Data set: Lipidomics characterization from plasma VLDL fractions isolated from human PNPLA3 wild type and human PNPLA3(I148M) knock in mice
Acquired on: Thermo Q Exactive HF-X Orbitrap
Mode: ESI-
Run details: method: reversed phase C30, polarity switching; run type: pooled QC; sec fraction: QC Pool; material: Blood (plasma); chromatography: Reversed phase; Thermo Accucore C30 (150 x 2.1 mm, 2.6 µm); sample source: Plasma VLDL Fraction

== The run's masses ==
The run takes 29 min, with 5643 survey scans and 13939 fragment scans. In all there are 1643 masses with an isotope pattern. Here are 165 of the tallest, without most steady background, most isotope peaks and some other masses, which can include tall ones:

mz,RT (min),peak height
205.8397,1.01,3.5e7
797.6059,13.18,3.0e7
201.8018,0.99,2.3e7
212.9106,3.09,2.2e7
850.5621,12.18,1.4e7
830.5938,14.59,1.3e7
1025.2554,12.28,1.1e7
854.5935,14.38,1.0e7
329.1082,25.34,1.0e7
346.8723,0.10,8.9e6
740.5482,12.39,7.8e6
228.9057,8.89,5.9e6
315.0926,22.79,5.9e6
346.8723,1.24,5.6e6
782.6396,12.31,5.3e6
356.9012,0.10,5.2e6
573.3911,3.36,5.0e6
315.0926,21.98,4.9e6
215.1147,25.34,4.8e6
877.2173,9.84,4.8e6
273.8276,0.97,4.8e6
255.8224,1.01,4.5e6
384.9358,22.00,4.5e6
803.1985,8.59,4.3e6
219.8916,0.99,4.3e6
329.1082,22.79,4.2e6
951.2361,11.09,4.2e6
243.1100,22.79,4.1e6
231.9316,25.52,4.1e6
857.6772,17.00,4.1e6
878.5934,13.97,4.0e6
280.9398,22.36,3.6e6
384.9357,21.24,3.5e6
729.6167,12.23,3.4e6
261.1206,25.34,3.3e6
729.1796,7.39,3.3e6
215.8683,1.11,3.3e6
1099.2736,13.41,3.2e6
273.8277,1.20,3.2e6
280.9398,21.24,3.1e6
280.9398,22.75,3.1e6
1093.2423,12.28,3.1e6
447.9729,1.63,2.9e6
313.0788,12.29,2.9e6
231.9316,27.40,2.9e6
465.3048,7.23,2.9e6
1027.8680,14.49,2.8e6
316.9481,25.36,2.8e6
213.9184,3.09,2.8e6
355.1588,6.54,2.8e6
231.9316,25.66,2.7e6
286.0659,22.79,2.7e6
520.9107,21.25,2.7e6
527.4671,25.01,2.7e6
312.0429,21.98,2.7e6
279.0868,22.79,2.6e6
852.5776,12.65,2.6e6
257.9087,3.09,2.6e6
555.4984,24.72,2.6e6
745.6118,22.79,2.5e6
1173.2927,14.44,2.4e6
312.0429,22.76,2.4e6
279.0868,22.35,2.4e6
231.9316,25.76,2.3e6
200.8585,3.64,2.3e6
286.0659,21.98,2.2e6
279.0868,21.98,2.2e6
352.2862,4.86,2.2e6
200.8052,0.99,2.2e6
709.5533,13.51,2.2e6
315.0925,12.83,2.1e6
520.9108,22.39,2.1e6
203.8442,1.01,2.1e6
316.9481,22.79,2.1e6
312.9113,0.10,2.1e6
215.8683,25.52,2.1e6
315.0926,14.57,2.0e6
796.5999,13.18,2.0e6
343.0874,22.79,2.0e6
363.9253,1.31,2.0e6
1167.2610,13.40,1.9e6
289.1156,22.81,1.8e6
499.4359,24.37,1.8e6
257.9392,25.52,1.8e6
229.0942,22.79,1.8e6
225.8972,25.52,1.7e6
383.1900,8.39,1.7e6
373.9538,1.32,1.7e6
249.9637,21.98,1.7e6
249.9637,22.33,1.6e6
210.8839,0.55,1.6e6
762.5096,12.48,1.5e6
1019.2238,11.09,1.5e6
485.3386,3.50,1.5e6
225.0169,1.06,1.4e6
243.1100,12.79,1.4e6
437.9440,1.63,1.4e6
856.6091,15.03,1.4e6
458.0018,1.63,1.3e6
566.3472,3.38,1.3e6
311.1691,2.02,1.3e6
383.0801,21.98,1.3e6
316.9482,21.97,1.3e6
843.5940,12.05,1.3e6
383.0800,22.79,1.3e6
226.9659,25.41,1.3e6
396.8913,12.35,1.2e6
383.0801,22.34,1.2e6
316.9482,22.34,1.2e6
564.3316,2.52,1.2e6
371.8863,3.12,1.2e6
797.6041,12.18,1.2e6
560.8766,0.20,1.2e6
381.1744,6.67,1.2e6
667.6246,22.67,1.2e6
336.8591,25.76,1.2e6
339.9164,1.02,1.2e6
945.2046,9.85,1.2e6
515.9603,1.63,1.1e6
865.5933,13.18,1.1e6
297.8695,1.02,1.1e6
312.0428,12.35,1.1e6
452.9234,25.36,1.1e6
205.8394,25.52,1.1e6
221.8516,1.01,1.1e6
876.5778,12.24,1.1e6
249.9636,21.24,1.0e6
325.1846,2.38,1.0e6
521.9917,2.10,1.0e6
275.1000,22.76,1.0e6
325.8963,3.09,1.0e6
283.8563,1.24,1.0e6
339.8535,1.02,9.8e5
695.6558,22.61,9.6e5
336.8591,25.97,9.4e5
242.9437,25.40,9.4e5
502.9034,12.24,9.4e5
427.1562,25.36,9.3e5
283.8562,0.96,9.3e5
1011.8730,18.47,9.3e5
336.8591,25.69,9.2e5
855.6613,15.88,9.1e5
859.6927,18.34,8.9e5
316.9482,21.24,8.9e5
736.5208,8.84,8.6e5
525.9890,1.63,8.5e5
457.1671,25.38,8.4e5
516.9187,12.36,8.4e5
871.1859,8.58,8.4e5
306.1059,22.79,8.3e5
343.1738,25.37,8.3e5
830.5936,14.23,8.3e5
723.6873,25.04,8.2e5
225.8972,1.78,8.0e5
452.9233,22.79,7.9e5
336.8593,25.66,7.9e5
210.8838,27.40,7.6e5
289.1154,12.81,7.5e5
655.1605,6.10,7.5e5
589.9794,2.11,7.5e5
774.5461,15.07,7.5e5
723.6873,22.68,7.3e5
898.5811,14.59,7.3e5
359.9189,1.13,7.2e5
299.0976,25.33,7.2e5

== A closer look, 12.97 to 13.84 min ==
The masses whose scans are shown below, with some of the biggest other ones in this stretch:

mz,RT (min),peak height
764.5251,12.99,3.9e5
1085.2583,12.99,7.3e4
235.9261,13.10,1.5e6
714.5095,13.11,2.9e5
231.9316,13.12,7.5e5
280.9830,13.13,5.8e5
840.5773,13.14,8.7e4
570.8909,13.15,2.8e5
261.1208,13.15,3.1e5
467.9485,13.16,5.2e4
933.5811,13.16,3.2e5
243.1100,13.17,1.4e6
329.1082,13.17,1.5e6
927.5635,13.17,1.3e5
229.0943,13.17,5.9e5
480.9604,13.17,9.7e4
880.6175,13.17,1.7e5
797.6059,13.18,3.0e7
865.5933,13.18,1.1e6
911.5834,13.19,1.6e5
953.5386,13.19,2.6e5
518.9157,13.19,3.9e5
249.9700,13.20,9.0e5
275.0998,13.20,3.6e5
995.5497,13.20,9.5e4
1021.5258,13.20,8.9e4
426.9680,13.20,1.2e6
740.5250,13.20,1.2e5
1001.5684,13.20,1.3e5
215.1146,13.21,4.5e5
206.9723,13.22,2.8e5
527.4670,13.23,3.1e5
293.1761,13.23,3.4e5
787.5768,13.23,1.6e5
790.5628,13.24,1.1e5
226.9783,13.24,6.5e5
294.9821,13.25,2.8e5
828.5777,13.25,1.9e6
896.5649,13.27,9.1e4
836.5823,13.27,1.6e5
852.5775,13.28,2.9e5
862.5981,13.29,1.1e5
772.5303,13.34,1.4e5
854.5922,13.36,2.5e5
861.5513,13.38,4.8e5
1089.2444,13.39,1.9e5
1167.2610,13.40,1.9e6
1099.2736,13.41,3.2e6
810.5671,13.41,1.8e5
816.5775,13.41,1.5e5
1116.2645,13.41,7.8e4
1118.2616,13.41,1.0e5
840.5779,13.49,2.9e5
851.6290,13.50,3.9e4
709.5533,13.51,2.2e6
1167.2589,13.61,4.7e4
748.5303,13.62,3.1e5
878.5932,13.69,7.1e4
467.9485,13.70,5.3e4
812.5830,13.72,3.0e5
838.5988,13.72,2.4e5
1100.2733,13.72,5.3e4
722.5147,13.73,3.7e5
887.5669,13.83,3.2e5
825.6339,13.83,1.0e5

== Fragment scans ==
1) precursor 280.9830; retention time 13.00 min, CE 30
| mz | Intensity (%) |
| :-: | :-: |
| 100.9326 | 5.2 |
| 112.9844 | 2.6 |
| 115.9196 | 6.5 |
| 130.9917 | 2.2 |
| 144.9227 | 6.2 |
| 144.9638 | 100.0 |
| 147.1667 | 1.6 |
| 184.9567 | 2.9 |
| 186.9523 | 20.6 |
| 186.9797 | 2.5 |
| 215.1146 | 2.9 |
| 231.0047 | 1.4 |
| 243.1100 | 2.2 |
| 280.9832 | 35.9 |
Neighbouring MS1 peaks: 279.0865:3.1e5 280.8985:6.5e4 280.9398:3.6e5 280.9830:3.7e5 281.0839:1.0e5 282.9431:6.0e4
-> Reads as inorganic or metal-containing ion. Estimated probability 0.80. The spectrum may be mixed.

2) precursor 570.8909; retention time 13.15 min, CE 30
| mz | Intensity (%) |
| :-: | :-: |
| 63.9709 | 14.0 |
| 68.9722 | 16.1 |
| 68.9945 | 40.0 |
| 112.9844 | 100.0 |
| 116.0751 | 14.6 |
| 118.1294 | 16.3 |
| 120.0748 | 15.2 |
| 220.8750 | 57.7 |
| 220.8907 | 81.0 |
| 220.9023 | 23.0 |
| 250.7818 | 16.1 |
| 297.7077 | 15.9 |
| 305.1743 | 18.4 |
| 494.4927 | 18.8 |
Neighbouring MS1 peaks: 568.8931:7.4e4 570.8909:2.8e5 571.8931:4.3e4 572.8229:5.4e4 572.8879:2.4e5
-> Reads as inorganic or metal-containing ion. Estimated probability 0.65.

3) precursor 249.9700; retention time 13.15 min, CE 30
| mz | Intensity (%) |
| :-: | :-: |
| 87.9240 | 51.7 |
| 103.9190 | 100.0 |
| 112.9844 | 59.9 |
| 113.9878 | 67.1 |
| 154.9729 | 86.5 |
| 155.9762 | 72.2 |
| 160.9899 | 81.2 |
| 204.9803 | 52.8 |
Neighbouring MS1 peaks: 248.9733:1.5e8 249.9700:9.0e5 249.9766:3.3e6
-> Reads as inorganic or metal-containing ion. Estimated probability 0.80. The spectrum may be mixed.

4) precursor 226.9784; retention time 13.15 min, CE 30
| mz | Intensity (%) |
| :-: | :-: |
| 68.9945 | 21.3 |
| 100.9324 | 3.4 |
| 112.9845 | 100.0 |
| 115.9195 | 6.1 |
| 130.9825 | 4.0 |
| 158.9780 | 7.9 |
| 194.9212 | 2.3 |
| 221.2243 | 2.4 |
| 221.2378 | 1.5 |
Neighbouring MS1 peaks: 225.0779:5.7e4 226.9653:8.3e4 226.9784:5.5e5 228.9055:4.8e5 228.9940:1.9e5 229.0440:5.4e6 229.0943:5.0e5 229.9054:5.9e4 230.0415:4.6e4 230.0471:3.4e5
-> Reads as inorganic or metal-containing ion. Estimated probability 0.80.

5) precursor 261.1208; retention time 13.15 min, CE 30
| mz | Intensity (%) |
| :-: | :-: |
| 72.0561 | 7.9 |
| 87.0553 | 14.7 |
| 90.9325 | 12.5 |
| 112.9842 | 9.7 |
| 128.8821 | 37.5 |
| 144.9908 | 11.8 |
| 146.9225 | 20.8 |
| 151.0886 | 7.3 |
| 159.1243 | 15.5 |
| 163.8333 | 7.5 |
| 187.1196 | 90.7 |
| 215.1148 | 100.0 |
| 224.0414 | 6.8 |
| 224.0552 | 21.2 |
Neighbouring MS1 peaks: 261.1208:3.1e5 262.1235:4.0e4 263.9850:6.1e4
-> Best ion formula, uncertain: C9H17N4O5-. Estimated probability 0.71.
Peaks:
  87.0553 = C3H7N2O-
  159.1243 = C6H15N4O-
  187.1196 = C7H15N4O2- loss of C2H2O3
  215.1148 = C8H15N4O3- loss of CH2O2

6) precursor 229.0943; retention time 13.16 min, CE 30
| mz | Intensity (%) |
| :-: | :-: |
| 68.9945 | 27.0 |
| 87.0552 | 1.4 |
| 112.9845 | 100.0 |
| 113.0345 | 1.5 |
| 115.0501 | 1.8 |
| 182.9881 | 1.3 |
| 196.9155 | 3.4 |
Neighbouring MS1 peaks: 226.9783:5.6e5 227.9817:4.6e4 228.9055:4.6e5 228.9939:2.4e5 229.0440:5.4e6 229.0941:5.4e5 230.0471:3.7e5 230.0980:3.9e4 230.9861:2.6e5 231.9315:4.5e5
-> Best ion formula, uncertain: C8H13N4O4-. Another ion of the same compound would help confirm this. Some main peaks are unassigned, so the spectrum may be mixed. The spectrum may be mixed.

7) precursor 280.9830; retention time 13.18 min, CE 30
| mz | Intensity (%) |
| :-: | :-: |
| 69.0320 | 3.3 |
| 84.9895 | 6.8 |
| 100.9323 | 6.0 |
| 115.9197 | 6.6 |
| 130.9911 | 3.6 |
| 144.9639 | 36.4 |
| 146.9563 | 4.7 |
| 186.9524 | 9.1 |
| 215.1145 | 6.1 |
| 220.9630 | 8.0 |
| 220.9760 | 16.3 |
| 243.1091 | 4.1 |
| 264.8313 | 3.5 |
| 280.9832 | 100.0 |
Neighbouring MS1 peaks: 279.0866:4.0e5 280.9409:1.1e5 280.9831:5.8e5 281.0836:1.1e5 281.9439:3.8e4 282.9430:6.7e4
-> Reads as inorganic or metal-containing ion. Estimated probability 0.65.

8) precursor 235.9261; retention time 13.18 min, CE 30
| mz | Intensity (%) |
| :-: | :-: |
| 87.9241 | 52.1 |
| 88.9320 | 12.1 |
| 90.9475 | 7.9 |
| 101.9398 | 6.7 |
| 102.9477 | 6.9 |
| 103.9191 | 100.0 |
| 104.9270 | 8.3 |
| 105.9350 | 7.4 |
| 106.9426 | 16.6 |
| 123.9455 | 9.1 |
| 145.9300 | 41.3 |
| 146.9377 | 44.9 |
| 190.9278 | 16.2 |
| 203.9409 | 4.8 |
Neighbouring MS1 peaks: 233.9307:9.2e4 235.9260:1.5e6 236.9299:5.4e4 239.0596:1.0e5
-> Reads as inorganic or metal-containing ion. Estimated probability 0.80.

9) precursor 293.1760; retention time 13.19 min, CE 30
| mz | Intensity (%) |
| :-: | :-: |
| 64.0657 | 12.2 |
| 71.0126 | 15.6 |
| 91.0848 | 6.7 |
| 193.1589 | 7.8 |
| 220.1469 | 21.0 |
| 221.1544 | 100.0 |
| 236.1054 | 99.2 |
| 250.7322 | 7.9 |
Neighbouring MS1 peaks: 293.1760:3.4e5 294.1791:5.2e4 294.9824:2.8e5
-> Ion C17H25O4-, likely [M-H]- of C17H26O4; structure open. Estimated probability 0.98.
Peaks:
  193.1589 = C13H21O-
  220.1469 = C14H20O2-•
  221.1544 = C14H21O2- loss of C3H4O2
  236.1054 = C13H16O4-•
Ranked candidates for C17H26O4 [M-H]-:
  0.18 CC(C)(C)C1=CC(O)(CCC(=O)O)C=C(C(C)(C)C)C1=O
  0.04 CCOC(=O)C1=CC(O)(C(C)(C)C)C(=O)C(C(C)(C)C)=C1
  0.04 (3,5-ditert-butyl-4-hydroxyphenyl) 3-hydroxypropanoate, CC(C)(C)c1cc(OC(=O)CCO)cc(C(C)(C)C)c1O
  0.74 other

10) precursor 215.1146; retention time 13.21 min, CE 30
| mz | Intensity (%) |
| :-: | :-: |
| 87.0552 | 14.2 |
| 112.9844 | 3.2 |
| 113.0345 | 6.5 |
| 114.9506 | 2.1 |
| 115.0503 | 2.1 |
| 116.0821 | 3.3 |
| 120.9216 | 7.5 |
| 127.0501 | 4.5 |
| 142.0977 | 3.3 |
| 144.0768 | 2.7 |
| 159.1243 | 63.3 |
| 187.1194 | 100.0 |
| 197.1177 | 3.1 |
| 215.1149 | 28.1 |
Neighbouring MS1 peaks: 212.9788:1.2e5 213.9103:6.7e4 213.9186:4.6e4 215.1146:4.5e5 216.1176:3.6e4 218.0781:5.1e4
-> Ion C8H15N4O3-, likely [M-H]- of C8H16N4O3; structure open. Estimated probability 0.91. Class: Carboxylic acids and derivatives.
Peaks:
  113.0345 = C4H5N2O2-
  159.1243 = C6H15N4O- loss of C2O2
  187.1194 = C7H15N4O2- loss of CO
  215.1149 = precursor
Ranked candidates for C8H16N4O3 [M-H]-:
  0.05 NCCN(C=O)CC(=O)NCCNC=O (in silico)
  0.05 O=CNCCNCC(=O)NCCNC=O (in silico)
  0.90 other

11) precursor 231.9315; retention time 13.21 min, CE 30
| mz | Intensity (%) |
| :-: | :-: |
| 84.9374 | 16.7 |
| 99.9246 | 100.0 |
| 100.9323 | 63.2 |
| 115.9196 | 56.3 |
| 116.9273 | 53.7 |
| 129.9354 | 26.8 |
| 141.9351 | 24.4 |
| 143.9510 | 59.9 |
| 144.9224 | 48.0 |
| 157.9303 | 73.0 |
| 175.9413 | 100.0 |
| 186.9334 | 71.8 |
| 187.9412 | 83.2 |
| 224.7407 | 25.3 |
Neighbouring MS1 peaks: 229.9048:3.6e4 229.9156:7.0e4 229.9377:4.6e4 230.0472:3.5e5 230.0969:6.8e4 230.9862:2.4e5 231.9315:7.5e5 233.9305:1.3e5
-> Reads as inorganic or metal-containing ion. Estimated probability 0.80.

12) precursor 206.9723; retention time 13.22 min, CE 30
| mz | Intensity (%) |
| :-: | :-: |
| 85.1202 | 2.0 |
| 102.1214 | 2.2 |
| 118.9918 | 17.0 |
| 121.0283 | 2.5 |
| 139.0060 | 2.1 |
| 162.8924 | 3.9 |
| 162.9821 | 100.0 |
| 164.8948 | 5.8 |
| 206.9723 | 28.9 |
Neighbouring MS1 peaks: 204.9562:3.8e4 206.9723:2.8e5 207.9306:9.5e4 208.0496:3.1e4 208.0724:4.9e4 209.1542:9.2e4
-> Reads as inorganic or metal-containing ion. Estimated probability 0.80.

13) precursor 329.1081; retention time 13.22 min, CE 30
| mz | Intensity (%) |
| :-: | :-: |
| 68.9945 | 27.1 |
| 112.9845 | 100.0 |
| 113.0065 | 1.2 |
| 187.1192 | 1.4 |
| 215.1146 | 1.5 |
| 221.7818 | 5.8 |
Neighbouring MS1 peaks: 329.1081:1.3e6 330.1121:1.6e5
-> Ion C10H16F3N4O5-, likely [M+CF3COO]- of C8H16N4O3; structure open. Estimated probability 0.84. Class: Carboxylic acids and derivatives. Another ion of the same compound would help confirm this.
Peaks:
  112.9845 = C2F3O2-

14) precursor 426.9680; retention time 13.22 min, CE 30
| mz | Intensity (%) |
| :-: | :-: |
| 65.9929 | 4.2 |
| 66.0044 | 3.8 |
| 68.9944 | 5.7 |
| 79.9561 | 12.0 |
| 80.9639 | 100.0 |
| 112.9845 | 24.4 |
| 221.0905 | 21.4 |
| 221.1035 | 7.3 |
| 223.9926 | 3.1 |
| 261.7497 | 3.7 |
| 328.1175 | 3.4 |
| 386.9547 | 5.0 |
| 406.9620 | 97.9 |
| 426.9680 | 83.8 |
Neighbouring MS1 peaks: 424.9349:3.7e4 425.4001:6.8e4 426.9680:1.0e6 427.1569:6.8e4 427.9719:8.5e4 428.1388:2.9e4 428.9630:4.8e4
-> Reads as inorganic or metal-containing ion. Estimated probability 0.80.

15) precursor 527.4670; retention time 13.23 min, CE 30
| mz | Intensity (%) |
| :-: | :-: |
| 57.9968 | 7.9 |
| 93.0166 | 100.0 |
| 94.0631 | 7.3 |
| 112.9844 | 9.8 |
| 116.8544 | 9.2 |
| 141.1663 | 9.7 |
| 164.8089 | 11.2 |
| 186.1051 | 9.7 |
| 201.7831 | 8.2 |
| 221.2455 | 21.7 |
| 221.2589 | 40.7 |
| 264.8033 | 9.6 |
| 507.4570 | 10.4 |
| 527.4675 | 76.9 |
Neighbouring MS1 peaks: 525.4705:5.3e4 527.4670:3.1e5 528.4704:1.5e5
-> Best ion formula, uncertain: C32H63O5-. Another ion of the same compound would help confirm this. Some main peaks are unassigned, so the spectrum may be mixed.

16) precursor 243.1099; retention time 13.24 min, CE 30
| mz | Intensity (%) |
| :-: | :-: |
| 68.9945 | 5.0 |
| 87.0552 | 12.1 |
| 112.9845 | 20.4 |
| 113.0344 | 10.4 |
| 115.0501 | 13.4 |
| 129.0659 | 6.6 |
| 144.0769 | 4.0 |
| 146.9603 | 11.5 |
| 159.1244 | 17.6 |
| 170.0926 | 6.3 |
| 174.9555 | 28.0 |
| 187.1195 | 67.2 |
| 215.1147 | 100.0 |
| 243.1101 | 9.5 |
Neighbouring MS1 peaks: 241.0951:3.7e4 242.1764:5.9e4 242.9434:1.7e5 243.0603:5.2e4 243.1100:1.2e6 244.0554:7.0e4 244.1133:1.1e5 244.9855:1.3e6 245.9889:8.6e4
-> Reads as magnesium adduct ion (MgC11H15N4O-). Estimated probability 0.50.

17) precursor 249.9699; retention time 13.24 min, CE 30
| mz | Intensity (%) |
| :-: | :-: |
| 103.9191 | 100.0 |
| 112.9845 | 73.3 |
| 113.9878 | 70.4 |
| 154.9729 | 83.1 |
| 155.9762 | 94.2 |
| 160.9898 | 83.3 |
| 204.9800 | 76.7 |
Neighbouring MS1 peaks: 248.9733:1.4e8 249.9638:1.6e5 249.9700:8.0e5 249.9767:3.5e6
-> Reads as inorganic or metal-containing ion. Estimated probability 0.80. The spectrum may be mixed.

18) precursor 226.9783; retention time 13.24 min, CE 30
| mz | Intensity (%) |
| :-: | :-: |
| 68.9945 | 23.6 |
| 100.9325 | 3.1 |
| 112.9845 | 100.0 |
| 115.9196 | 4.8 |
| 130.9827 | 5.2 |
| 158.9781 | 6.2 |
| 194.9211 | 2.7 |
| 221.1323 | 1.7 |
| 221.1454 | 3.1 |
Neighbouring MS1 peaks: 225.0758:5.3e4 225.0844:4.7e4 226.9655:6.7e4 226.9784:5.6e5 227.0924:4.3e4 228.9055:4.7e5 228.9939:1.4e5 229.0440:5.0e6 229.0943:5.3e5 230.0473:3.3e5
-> Reads as inorganic or metal-containing ion. Estimated probability 0.80.

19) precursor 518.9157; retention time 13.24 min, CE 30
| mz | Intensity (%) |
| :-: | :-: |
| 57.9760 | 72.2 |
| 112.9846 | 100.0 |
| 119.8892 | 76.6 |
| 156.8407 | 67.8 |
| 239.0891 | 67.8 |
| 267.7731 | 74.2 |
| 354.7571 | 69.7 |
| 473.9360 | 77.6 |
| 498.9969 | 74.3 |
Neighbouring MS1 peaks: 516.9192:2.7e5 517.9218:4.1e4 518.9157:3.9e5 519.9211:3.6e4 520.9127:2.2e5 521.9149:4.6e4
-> Reads as inorganic or metal-containing ion. Estimated probability 0.65.

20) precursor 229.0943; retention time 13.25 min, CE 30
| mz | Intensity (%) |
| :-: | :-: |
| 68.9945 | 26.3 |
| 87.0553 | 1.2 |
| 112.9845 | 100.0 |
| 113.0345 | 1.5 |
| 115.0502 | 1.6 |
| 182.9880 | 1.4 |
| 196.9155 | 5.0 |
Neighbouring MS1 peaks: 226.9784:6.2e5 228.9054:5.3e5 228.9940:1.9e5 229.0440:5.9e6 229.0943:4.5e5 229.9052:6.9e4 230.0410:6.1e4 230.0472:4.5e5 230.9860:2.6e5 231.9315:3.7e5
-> Best ion formula, uncertain: C8H13N4O4-. Another ion of the same compound would help confirm this. Some main peaks are unassigned, so the spectrum may be mixed. The spectrum may be mixed.

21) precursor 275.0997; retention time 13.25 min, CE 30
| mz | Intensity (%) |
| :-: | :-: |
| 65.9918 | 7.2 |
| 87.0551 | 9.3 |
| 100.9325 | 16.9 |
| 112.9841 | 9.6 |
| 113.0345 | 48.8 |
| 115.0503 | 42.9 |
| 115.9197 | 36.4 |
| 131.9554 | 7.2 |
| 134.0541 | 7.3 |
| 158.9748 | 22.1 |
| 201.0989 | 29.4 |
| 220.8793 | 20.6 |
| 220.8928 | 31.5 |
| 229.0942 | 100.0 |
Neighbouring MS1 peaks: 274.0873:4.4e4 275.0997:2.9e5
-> Best ion formula, uncertain: C9H15N4O6-. Estimated probability 0.64.
Peaks:
  113.0345 = C4H5N2O2-
  115.0503 = C4H7N2O2-
  201.0989 = C7H13N4O3- loss of C2H2O3
  229.0942 = C8H13N4O4- loss of CH2O2

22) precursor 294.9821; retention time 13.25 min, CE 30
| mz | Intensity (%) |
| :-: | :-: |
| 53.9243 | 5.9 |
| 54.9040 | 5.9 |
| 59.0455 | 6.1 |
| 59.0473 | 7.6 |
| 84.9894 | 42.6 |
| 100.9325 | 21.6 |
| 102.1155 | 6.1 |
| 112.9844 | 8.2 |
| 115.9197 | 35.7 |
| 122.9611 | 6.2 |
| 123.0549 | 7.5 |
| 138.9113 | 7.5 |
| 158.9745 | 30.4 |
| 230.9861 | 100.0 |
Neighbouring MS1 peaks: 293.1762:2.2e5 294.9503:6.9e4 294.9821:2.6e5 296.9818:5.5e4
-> Reads as inorganic or metal-containing ion. Estimated probability 0.80.

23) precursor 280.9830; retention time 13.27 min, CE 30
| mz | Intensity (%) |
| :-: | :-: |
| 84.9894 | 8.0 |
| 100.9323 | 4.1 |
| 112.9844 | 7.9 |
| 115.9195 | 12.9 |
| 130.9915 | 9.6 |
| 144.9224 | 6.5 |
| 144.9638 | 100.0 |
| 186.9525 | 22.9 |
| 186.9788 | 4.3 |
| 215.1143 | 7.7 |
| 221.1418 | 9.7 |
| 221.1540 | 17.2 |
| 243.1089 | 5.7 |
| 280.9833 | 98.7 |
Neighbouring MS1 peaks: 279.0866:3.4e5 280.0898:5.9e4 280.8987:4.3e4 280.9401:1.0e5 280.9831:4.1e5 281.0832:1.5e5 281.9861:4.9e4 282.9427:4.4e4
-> Reads as inorganic or metal-containing ion. Estimated probability 0.80.

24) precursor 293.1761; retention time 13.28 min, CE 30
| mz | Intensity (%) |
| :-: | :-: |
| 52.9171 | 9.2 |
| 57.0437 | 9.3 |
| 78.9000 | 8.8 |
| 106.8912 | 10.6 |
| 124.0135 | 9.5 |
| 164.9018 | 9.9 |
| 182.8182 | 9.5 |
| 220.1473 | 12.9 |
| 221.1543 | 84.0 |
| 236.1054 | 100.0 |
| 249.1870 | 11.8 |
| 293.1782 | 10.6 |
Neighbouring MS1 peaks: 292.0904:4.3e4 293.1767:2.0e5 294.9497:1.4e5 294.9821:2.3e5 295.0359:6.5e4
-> Tentatively CC(C)(C)C1=CC(O)(CCC(=O)O)C=C(C(C)(C)C)C1=O (C17H26O4, [M-H]-). This scan alone may not settle the call. Estimated probability 0.64.
Peaks:
  220.1473 = C14H20O2-•
  221.1543 = C14H21O2- loss of C3H4O2
  236.1054 = C13H16O4-•
  293.1782 = precursor
Ranked candidates for C17H26O4 [M-H]-:
  0.64 CC(C)(C)C1=CC(O)(CCC(=O)O)C=C(C(C)(C)C)C1=O
  0.09 2-(3,5-ditert-butyl-4-hydroxyphenoxy)propanoic acid, CC(Oc1cc(C(C)(C)C)c(O)c(C(C)(C)C)c1)C(=O)O
  0.27 other

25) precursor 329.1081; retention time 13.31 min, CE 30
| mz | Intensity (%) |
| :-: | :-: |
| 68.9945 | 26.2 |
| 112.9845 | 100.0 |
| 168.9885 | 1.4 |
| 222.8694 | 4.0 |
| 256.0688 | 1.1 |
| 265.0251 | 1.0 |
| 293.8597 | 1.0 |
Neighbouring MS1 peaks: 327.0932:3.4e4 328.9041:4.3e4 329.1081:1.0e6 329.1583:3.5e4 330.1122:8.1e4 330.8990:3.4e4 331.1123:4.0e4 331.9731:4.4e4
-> Ion C10H16F3N4O5-, likely [M+CF3COO]- of C8H16N4O3; structure open. Estimated probability 0.84. Class: Carboxylic acids and derivatives. Another ion of the same compound would help confirm this.
Peaks:
  112.9845 = C2F3O2-

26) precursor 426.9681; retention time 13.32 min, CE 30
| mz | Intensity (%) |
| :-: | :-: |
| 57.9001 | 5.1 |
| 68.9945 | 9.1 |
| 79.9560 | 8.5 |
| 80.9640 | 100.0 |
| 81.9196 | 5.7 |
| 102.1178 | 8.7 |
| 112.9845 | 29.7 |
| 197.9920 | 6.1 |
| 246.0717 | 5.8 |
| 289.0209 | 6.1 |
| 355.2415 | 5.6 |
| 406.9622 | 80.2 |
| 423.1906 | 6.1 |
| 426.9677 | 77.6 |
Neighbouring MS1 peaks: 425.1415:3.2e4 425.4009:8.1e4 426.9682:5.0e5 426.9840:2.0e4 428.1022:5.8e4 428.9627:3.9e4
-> Reads as inorganic or metal-containing ion. Estimated probability 0.80.

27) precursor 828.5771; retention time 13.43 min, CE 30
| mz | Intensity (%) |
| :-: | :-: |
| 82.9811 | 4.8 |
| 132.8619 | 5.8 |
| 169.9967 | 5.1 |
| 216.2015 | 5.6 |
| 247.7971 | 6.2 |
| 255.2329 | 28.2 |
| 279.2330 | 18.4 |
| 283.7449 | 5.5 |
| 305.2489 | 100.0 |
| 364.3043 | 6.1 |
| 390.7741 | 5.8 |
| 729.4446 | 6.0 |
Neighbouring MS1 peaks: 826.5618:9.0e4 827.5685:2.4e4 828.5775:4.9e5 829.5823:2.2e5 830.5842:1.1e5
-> Ion C45H83NO10P-, likely [M+HCOO]- of C44H82NO8P; structure open. Estimated probability 0.94.
Peaks:
  255.2329 = C16H31O2-
  279.2330 = C18H31O2-
  305.2489 = C20H33O2-

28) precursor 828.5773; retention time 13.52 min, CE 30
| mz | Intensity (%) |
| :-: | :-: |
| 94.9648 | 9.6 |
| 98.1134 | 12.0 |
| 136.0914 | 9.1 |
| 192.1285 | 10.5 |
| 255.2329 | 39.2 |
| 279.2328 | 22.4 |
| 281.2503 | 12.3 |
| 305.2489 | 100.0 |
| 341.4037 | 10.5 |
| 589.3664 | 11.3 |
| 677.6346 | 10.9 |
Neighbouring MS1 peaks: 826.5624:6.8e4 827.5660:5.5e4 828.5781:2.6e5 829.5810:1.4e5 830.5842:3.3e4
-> Ion C45H83NO10P-, likely [M+HCOO]- of C44H82NO8P; structure open. Estimated probability 0.93.
Peaks:
  255.2329 = C16H31O2-
  279.2328 = C18H31O2-
  305.2489 = C20H33O2-

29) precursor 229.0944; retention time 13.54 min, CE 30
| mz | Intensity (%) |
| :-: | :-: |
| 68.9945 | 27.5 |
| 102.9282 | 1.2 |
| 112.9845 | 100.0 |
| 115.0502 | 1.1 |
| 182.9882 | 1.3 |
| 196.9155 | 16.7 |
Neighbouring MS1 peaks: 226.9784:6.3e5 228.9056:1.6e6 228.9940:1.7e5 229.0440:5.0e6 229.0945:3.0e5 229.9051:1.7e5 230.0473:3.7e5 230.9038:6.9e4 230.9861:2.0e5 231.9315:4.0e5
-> Best ion formula, uncertain: C8H13N4O4-. Another ion of the same compound would help confirm this. Some main peaks are unassigned, so the spectrum may be mixed. The spectrum may be mixed.

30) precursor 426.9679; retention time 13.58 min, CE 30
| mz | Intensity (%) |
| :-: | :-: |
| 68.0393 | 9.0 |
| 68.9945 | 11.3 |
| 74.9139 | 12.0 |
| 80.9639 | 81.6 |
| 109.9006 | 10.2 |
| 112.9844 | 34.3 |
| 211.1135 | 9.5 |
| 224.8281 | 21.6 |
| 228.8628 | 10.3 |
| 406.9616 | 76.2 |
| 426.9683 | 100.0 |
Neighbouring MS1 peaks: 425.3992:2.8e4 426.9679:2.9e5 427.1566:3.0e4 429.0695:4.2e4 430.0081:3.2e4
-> Reads as inorganic or metal-containing ion. Estimated probability 0.80.

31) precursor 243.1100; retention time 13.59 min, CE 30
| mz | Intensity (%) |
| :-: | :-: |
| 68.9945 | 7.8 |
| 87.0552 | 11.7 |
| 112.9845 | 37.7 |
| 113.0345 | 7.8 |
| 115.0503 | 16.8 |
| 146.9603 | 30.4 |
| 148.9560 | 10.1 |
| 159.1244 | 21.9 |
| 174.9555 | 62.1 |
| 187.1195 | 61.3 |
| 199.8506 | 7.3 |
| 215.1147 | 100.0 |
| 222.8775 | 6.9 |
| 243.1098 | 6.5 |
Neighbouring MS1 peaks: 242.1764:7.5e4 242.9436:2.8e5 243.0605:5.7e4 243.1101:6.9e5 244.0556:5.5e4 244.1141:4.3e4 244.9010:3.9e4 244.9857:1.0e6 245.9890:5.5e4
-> Reads as magnesium adduct ion (MgC11H15N4O-). Estimated probability 0.50.

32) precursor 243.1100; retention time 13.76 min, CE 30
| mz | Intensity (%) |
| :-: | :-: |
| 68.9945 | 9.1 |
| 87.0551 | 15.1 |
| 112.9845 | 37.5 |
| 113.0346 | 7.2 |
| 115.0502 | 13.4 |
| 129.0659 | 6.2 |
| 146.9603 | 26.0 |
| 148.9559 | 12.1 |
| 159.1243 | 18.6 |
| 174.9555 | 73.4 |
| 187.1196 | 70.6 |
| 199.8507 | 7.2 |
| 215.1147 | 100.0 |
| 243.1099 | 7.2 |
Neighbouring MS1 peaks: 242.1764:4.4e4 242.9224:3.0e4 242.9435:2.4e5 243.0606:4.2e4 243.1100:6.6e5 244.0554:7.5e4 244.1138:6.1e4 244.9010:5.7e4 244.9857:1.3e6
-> Reads as magnesium adduct ion (MgC11H15N4O-). Estimated probability 0.50.

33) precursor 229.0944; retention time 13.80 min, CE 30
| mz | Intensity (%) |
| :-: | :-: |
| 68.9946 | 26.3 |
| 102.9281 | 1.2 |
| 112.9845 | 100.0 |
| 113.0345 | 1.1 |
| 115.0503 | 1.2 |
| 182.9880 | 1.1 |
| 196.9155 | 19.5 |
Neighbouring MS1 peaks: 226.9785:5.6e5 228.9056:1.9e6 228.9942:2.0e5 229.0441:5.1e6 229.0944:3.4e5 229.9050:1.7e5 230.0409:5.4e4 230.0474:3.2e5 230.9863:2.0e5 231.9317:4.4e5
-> Best ion formula, uncertain: C8H13N4O4-. Another ion of the same compound would help confirm this. Some main peaks are unassigned, so the spectrum may be mixed. The spectrum may be mixed.

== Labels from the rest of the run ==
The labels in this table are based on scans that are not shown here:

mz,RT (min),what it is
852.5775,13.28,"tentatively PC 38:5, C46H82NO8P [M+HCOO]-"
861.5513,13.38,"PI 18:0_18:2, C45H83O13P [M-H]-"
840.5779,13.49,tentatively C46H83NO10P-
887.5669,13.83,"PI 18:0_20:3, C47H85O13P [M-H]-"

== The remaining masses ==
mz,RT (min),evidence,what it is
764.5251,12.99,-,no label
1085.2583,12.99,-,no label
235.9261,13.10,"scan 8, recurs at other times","probably an inorganic or metal-containing ion (perhaps background, or a peak's tail)"
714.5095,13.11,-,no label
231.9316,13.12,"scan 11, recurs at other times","probably an inorganic or metal-containing ion (perhaps background, or a peak's tail)"
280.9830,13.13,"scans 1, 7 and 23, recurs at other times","probably an inorganic or metal-containing ion (perhaps background, or a peak's tail)"
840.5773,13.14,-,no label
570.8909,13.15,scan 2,probably an inorganic or metal-containing ion
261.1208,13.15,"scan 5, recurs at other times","tentatively C9H17N4O5- (perhaps background, or a peak's tail)"
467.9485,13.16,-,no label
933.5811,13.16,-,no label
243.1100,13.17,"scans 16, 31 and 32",probably a magnesium adduct ion
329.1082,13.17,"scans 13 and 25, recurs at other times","probably C8H16N4O3 [M+CF3COO]- (perhaps background, or a peak's tail)"
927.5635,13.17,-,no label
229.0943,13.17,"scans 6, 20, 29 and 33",tentatively C8H13N4O4- (the spectrum may be mixed)
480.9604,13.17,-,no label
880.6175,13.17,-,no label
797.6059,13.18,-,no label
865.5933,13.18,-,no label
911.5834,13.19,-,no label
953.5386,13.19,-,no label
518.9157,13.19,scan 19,probably an inorganic or metal-containing ion
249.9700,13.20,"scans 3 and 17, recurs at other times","probably an inorganic or metal-containing ion (perhaps background, or a peak's tail)"
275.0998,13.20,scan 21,tentatively C9H15N4O6-
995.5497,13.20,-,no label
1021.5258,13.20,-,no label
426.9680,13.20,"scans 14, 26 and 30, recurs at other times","probably an inorganic or metal-containing ion (perhaps background, or a peak's tail)"
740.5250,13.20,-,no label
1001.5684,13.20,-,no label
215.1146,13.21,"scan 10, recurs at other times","probably C8H16N4O3 [M-H]- (perhaps background, or a peak's tail)"
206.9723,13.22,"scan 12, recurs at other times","probably an inorganic or metal-containing ion (perhaps background, or a peak's tail)"
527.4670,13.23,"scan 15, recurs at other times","tentatively C32H63O5- (the spectrum may be mixed) (perhaps background, or a peak's tail)"
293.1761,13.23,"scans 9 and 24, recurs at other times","tentatively CC(C)(C)C1=CC(O)(CCC(=O)O)C=C(C(C)(C)C)C1=O, C17H26O4 [M-H]-, usually a lab contaminant (perhaps background, or a peak's tail)"
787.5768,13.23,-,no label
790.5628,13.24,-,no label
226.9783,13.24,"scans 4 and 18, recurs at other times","probably an inorganic or metal-containing ion (perhaps background, or a peak's tail)"
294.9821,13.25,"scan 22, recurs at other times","probably an inorganic or metal-containing ion (perhaps background, or a peak's tail)"
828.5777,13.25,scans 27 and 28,probably C44H82NO8P [M+HCOO]-
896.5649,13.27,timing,probably [M+HCOO+HCOONa]- of the molecule that gives 828.5777 (C44H82NO8P)
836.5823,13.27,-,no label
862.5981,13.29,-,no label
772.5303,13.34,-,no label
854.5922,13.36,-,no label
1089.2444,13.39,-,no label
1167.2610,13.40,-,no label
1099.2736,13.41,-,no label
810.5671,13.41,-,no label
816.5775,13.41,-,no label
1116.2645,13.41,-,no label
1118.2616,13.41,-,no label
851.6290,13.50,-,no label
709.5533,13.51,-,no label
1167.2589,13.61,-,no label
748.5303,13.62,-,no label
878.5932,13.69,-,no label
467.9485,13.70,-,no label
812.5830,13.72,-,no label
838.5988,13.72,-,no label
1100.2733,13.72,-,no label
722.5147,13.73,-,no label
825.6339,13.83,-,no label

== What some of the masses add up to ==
- At 13.25 min, 2 masses probably come from one molecule, C44H82NO8P: 828.5777 [M+HCOO]- and 896.5649 [M+HCOO+HCOONa]-.